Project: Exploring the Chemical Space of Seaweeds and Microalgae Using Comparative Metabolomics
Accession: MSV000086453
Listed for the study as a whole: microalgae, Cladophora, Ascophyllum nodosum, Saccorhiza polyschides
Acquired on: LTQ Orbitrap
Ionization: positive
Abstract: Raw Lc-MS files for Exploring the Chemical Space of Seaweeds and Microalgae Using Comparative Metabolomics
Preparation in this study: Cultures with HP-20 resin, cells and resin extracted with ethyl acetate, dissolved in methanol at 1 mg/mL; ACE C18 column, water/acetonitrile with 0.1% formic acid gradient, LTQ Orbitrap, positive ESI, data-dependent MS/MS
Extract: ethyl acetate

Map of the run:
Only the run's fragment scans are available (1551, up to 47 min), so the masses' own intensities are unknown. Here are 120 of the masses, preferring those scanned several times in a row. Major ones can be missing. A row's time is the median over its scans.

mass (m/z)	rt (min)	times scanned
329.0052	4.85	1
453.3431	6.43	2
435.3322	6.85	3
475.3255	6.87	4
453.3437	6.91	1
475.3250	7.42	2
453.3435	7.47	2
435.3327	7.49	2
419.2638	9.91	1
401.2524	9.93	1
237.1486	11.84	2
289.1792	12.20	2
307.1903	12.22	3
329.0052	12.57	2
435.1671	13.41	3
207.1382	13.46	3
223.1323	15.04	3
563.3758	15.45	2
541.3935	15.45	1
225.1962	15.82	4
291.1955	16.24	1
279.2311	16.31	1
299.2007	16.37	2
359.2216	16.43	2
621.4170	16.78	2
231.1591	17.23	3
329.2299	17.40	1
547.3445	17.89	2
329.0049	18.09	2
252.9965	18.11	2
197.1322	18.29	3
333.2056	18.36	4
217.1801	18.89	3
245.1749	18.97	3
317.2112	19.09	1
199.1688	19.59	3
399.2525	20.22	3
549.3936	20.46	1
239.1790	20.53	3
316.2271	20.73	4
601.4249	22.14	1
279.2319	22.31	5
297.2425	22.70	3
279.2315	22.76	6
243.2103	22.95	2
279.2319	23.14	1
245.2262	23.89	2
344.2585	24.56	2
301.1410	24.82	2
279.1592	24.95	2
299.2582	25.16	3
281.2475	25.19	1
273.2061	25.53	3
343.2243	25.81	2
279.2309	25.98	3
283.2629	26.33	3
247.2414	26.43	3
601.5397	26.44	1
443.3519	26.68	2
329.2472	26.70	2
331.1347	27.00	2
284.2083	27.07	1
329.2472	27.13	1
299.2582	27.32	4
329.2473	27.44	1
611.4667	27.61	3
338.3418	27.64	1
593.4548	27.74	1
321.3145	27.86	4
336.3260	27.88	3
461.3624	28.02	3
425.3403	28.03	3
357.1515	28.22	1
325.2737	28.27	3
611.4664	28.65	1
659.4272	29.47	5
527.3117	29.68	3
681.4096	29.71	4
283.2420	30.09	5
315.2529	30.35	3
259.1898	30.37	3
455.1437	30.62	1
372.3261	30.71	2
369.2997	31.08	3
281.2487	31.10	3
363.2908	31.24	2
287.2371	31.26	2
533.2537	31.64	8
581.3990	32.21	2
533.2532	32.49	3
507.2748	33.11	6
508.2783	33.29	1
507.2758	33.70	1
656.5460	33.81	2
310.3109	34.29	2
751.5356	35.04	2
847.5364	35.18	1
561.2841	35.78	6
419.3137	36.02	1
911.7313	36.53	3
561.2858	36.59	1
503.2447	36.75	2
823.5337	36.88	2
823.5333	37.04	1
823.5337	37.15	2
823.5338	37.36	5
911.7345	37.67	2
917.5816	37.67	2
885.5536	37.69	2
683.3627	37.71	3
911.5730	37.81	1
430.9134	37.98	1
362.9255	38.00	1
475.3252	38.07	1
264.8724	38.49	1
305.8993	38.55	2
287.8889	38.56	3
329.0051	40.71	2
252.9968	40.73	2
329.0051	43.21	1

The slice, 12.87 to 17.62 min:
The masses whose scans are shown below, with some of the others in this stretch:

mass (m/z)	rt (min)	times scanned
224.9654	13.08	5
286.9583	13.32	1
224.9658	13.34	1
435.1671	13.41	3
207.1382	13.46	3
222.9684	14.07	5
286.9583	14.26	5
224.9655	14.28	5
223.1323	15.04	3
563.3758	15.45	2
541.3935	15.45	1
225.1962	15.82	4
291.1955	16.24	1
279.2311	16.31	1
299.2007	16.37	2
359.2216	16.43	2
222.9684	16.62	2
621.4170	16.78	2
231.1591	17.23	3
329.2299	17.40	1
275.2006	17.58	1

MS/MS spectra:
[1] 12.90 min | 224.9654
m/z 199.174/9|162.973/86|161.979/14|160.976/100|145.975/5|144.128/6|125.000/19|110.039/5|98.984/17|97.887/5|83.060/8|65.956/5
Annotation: Reads as inorganic or metal-containing ion.

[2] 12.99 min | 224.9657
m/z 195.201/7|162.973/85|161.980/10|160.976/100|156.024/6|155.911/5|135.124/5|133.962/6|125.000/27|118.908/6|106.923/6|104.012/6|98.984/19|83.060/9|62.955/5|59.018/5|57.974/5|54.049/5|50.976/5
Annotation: Reads as inorganic or metal-containing ion.

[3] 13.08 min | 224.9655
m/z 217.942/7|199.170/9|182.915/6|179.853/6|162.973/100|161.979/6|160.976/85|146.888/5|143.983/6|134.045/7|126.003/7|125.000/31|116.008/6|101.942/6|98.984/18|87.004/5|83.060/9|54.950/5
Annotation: Reads as inorganic or metal-containing ion.

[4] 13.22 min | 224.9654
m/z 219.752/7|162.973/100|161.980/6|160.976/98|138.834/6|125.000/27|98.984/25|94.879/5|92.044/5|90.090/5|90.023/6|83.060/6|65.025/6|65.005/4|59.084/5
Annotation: Reads as inorganic or metal-containing ion.

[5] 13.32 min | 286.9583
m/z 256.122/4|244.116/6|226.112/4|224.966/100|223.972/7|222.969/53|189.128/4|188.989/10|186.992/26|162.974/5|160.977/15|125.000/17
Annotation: Reads as inorganic or metal-containing ion.

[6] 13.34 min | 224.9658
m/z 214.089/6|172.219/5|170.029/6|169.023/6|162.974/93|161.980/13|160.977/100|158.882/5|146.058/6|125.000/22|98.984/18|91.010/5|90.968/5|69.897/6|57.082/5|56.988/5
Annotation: Reads as inorganic or metal-containing ion.

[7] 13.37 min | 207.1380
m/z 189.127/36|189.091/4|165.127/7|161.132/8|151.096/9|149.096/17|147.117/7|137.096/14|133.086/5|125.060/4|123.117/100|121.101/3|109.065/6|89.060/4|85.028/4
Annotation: The ion is C13H19O2+.
Peak assignments:
  m/z 109.065 C7H9O+
  m/z 123.117 C9H15+
  m/z 125.060 C7H9O2+
  m/z 137.096 C9H13O+
  m/z 147.117 C11H15+
  m/z 149.096 C10H13O+
  m/z 161.132 C12H17+
  m/z 165.127 C11H17O+
  m/z 189.127 C13H17O+

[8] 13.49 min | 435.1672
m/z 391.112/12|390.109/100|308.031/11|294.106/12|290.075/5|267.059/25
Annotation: Mass differences fit C2H7N to 390.109. Tentative formulas, best first: C18H28N4NaO5S+, score 0.12.

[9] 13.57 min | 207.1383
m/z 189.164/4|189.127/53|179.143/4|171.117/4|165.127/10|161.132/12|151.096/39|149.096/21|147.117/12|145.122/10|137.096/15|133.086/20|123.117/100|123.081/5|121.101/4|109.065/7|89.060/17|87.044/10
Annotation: Likely formula C13H18O2 ([M+H]+, ion C13H19O2+).
Peak assignments:
  m/z 87.044 C4H7O2+
  m/z 109.065 C7H9O+
  m/z 121.101 C9H13+
  m/z 123.081 C8H11O+
  m/z 123.117 C9H15+
  m/z 137.096 C9H13O+
  m/z 147.117 C11H15+
  m/z 149.096 C10H13O+
  m/z 161.132 C12H17+
  m/z 165.127 C11H17O+
  m/z 171.117 C13H15+
  m/z 189.127 C13H17O+
Possible structures for C13H18O2 [M+H]+ (probability):
  4-oxo-4-(2,6,6-trimethylcyclohexen-1-yl)but-2-enal, CC1=C(C(=O)C=CC=O)C(C)(C)CCC1: 0.08
  4-Oxo-b-ionone, CC(=O)C=CC1=C(C)C(=O)CCC1(C)C: 0.04
  not listed: 0.88

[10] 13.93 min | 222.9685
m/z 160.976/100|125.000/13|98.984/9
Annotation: Tentative composition C4H10Cl2O4P+. Class: Organic phosphoric acids and derivatives. Possibly formed in the source.

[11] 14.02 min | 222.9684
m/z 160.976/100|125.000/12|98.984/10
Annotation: Tentative composition C4H10Cl2O4P+. Class: Organic phosphoric acids and derivatives. Possibly formed in the source.

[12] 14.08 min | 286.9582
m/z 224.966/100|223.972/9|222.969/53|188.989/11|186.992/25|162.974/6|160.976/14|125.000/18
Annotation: The ion is C6H13Cl3O4P+. What was isolated is the M+2 isotope of that ion.

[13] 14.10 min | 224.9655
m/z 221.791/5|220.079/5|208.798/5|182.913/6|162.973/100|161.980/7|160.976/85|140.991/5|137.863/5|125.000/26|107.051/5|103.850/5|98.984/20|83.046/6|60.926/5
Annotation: Reads as inorganic or metal-containing ion.

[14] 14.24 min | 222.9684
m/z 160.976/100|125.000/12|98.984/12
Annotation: Tentative composition C4H10Cl2O4P+. Class: Organic phosphoric acids and derivatives. Possibly formed in the source.

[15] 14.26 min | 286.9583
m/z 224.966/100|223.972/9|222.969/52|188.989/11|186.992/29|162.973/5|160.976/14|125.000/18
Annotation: Tentative composition C6H13Cl3O4P+. What was isolated is the M+2 isotope of that ion.

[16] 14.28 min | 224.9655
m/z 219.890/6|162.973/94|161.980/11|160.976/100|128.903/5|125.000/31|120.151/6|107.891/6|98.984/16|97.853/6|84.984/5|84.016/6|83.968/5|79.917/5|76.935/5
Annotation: Reads as inorganic or metal-containing ion.

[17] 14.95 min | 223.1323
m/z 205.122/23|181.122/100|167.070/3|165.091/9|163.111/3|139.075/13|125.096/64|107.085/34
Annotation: The ion is C13H19O3+.
Peak assignments:
  m/z 107.085 C8H11+
  m/z 125.096 C8H13O+
  m/z 139.075 C8H11O2+
  m/z 165.091 C10H13O2+
  m/z 181.122 C11H17O2+
  m/z 205.122 C13H17O2+

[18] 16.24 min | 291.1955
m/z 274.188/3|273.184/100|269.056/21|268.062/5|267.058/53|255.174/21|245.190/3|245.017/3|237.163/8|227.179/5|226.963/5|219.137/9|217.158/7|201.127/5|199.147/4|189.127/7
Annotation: Likely formula C18H26O3 ([M+H]+, ion C18H27O3+).
Peak assignments:
  m/z 189.127 C13H17O+
  m/z 201.127 C14H17O+
  m/z 217.158 C15H21O+
  m/z 219.137 C14H19O2+
  m/z 227.179 C17H23+
  m/z 237.163 C18H21+
  m/z 255.174 C18H23O+
  m/z 273.184 C18H25O2+
Possible structures for C18H26O3 [M+H]+ (probability):
  CC12CC(O)C3C4CCC(=O)C=C4CCC3C1CCC2O: 0.05
  oxabolone, CC12CCC3C4CCC(=O)C(O)=C4CCC3C1CCC2O: 0.05
  CC12CCC3C4CCC(=O)C=C4C(O)CC3C1CCC2O: 0.04
  not listed: 0.86

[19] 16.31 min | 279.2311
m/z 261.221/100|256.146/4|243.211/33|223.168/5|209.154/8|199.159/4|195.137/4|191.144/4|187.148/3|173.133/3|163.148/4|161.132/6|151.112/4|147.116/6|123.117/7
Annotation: Tentative composition C18H31O2+.
Peak assignments:
  m/z 123.117 C9H15+
  m/z 147.116 C11H15+
  m/z 151.112 C10H15O+
  m/z 161.132 C12H17+
  m/z 209.154 C13H21O2+
  m/z 243.211 C18H27+
  m/z 261.221 C18H29O+

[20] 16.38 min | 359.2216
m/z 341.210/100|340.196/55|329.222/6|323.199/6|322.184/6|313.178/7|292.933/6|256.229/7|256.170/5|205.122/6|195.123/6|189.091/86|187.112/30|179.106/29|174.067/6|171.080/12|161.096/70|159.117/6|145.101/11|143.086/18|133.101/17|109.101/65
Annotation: The ion is C22H31O4+.
Peak assignments:
  m/z 109.101 C8H13+
  m/z 133.101 C10H13+
  m/z 143.086 C11H11+
  m/z 145.101 C11H13+
  m/z 159.117 C12H15+
  m/z 161.096 C11H13O+
  m/z 171.080 C12H11O+
  m/z 179.106 C11H15O2+
  m/z 187.112 C13H15O+
  m/z 189.091 C12H13O2+
  m/z 205.122 C13H17O2+
  m/z 341.210 C22H29O3+

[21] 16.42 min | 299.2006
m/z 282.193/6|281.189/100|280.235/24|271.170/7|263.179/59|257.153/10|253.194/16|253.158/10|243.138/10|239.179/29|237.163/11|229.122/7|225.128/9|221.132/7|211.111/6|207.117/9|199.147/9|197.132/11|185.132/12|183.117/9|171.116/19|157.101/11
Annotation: Tentative composition C20H27O2+. This spectrum alone may not be enough to confirm it.
Peak assignments:
  m/z 157.101 C12H13+
  m/z 171.116 C13H15+
  m/z 183.117 C14H15+
  m/z 185.132 C14H17+
  m/z 197.132 C15H17+
  m/z 199.147 C15H19+
  m/z 211.111 C15H15O+
  m/z 221.132 C17H17+
  m/z 225.128 C16H17O+
  m/z 229.122 C15H17O2+
  m/z 237.163 C18H21+
  m/z 239.179 C18H23+
  m/z 243.138 C16H19O2+
  m/z 253.158 C18H21O+
  m/z 253.194 C19H25+
  m/z 257.153 C17H21O2+
  m/z 263.179 C20H23+
  m/z 271.170 C18H23O2+
  m/z 281.189 C20H25O+

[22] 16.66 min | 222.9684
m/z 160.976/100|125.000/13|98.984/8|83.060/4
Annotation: Tentative composition C4H10Cl2O4P+. Class: Organic phosphoric acids and derivatives. Possibly formed in the source.

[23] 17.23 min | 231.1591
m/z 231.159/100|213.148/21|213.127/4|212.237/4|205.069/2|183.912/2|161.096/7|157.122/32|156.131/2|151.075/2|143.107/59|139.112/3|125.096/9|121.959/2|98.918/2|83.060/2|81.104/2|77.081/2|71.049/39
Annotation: Likely formula C12H22O4 ([M+H]+, ion C12H23O4+).
Peak assignments:
  m/z 71.049 C4H7O+
  m/z 125.096 C8H13O+
  m/z 139.112 C9H15O+
  m/z 143.107 C8H15O2+
  m/z 151.075 C9H11O2+
  m/z 157.122 C9H17O2+
  m/z 161.096 C11H13O+
  m/z 213.148 C12H21O3+
  m/z 231.159 precursor

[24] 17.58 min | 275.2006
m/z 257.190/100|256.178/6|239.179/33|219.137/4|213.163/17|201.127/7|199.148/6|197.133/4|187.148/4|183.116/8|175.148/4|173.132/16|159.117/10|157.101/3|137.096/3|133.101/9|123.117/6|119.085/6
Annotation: The ion is C18H27O2+.
Peak assignments:
  m/z 119.085 C9H11+
  m/z 123.117 C9H15+
  m/z 133.101 C10H13+
  m/z 159.117 C12H15+
  m/z 173.132 C13H17+
  m/z 187.148 C14H19+
  m/z 199.148 C15H19+
  m/z 201.127 C14H17O+
  m/z 213.163 C16H21+
  m/z 239.179 C18H23+
  m/z 257.190 C18H25O+

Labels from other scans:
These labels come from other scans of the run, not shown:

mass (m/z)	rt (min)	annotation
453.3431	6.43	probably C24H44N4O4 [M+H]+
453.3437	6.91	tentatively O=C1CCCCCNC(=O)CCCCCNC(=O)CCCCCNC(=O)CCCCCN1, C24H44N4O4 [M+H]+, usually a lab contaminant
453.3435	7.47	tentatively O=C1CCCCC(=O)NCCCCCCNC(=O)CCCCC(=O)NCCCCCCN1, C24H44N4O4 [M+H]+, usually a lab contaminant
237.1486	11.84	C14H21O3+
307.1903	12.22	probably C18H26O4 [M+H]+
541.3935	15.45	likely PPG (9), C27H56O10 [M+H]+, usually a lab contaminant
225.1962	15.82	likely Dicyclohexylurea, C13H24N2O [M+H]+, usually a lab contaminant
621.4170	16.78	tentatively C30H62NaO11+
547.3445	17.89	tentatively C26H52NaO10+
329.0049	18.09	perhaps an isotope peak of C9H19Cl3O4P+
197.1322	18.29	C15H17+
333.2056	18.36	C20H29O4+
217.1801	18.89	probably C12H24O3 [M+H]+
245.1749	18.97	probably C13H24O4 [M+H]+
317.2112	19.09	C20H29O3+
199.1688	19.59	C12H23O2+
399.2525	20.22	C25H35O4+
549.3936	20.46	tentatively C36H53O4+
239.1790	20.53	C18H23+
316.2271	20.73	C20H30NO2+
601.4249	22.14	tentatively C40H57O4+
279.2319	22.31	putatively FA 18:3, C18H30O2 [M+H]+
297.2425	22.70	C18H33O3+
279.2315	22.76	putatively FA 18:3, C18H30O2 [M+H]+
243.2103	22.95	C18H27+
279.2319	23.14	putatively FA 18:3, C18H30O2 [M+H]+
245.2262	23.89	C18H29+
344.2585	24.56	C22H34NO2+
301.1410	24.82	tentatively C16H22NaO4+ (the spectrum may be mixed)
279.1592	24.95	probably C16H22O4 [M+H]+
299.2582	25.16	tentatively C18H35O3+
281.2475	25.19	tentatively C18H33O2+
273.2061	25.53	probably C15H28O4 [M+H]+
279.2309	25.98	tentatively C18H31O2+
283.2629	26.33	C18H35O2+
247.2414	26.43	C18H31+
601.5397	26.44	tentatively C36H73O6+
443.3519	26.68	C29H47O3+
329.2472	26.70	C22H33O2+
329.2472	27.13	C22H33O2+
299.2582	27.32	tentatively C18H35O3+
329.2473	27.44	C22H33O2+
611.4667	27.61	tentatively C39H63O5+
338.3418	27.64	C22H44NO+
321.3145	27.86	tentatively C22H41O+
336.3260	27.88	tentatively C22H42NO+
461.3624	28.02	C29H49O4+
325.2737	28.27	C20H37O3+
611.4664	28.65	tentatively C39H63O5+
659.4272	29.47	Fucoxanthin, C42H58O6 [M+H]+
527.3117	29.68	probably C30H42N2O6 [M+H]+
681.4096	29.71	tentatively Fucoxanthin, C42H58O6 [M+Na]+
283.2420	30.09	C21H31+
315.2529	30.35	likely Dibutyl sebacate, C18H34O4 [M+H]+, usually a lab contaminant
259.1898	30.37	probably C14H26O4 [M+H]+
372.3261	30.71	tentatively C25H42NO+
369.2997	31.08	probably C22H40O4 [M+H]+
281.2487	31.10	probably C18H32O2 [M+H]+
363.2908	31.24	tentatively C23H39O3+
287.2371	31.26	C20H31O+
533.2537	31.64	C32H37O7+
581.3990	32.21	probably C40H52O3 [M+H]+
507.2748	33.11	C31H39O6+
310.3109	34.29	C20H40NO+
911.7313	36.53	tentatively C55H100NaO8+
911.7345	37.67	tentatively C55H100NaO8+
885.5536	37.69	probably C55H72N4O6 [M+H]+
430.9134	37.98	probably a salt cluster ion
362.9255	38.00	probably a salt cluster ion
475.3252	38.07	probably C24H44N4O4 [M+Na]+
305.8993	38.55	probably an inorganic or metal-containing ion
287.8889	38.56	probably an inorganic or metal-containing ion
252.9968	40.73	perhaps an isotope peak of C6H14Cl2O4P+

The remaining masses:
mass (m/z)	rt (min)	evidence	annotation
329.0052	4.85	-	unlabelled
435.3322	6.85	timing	probably [M+H-H2O]+ of the molecule that gives 453.3437 (tentatively O=C1CCCCCNC(=O)CCCCCNC(=O)CCCCCNC(=O)CCCCCN1), usually a lab contaminant
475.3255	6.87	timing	probably [M+Na]+ of the molecule that gives 453.3437 (tentatively O=C1CCCCCNC(=O)CCCCCNC(=O)CCCCCNC(=O)CCCCCN1), usually a lab contaminant
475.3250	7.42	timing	probably [M+Na]+ of the molecule that gives 453.3435 (tentatively O=C1CCCCC(=O)NCCCCCCNC(=O)CCCCC(=O)NCCCCCCN1), usually a lab contaminant
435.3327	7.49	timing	probably [M+H-H2O]+ of the molecule that gives 453.3435 (tentatively O=C1CCCCC(=O)NCCCCCCNC(=O)CCCCC(=O)NCCCCCCN1), usually a lab contaminant
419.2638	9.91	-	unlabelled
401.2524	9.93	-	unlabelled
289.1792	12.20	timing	probably [M+H-H2O]+ of the molecule that gives 307.1903 (C18H26O4)
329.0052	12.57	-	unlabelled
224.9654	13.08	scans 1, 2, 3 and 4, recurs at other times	probably an inorganic or metal-containing ion (perhaps background, or a peak's tail)
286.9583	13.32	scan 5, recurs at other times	probably an inorganic or metal-containing ion (perhaps background, or a peak's tail)
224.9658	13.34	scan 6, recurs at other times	probably an inorganic or metal-containing ion (perhaps background, or a peak's tail)
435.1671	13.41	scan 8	unlabelled
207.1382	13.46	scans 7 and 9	probably C13H18O2 [M+H]+
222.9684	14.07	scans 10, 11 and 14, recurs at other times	tentatively C4H10Cl2O4P+ (perhaps background, or a peak's tail)
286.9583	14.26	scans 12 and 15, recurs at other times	perhaps an isotope peak of C6H13Cl3O4P+ (perhaps background, or a peak's tail)
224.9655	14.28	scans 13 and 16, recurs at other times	probably an inorganic or metal-containing ion (perhaps background, or a peak's tail)
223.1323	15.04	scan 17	C13H19O3+
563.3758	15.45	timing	probably [M+Na]+ of the molecule that gives 541.3935 (likely PPG (9)), usually a lab contaminant
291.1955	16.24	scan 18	probably C18H26O3 [M+H]+
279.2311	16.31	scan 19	tentatively C18H31O2+
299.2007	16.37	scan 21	tentatively C20H27O2+
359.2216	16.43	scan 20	C22H31O4+
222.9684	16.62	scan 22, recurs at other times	tentatively C4H10Cl2O4P+ (perhaps background, or a peak's tail)
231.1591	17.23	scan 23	probably C12H22O4 [M+H]+
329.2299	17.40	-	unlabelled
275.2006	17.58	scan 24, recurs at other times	C18H27O2+ (perhaps background, or a peak's tail)
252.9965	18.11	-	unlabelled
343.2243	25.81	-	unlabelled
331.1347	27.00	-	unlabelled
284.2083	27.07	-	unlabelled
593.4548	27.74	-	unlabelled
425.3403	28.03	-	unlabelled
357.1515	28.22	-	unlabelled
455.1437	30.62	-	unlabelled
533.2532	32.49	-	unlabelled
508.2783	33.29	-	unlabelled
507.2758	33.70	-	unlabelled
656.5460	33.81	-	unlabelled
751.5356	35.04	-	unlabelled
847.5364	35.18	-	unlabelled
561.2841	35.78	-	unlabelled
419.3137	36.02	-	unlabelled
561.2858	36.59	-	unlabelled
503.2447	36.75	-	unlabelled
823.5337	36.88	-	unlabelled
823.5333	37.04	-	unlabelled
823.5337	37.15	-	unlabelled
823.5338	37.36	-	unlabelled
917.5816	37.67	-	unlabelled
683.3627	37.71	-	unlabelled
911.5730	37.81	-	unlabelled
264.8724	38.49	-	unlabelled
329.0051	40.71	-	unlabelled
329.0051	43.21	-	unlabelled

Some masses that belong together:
- At 6.91 min, 3 masses probably come from one molecule, tentatively O=C1CCCCCNC(=O)CCCCCNC(=O)CCCCCNC(=O)CCCCCN1 (C24H44N4O4), usually a lab contaminant: 453.3437 [M+H]+, 475.3255 [M+Na]+ and 435.3322 [M+H-H2O]+.
- At 7.47 min, 3 masses probably come from one molecule, tentatively O=C1CCCCC(=O)NCCCCCCNC(=O)CCCCC(=O)NCCCCCCN1 (C24H44N4O4), usually a lab contaminant: 453.3435 [M+H]+, 475.3250 [M+Na]+ and 435.3327 [M+H-H2O]+.
- At 12.22 min, 2 masses probably come from one molecule, C18H26O4: 307.1903 [M+H]+ and 289.1792 [M+H-H2O]+.
- At 15.45 min, 2 masses probably come from one molecule, likely PPG (9) (C27H56O10), usually a lab contaminant: 541.3935 [M+H]+ and 563.3758 [M+Na]+.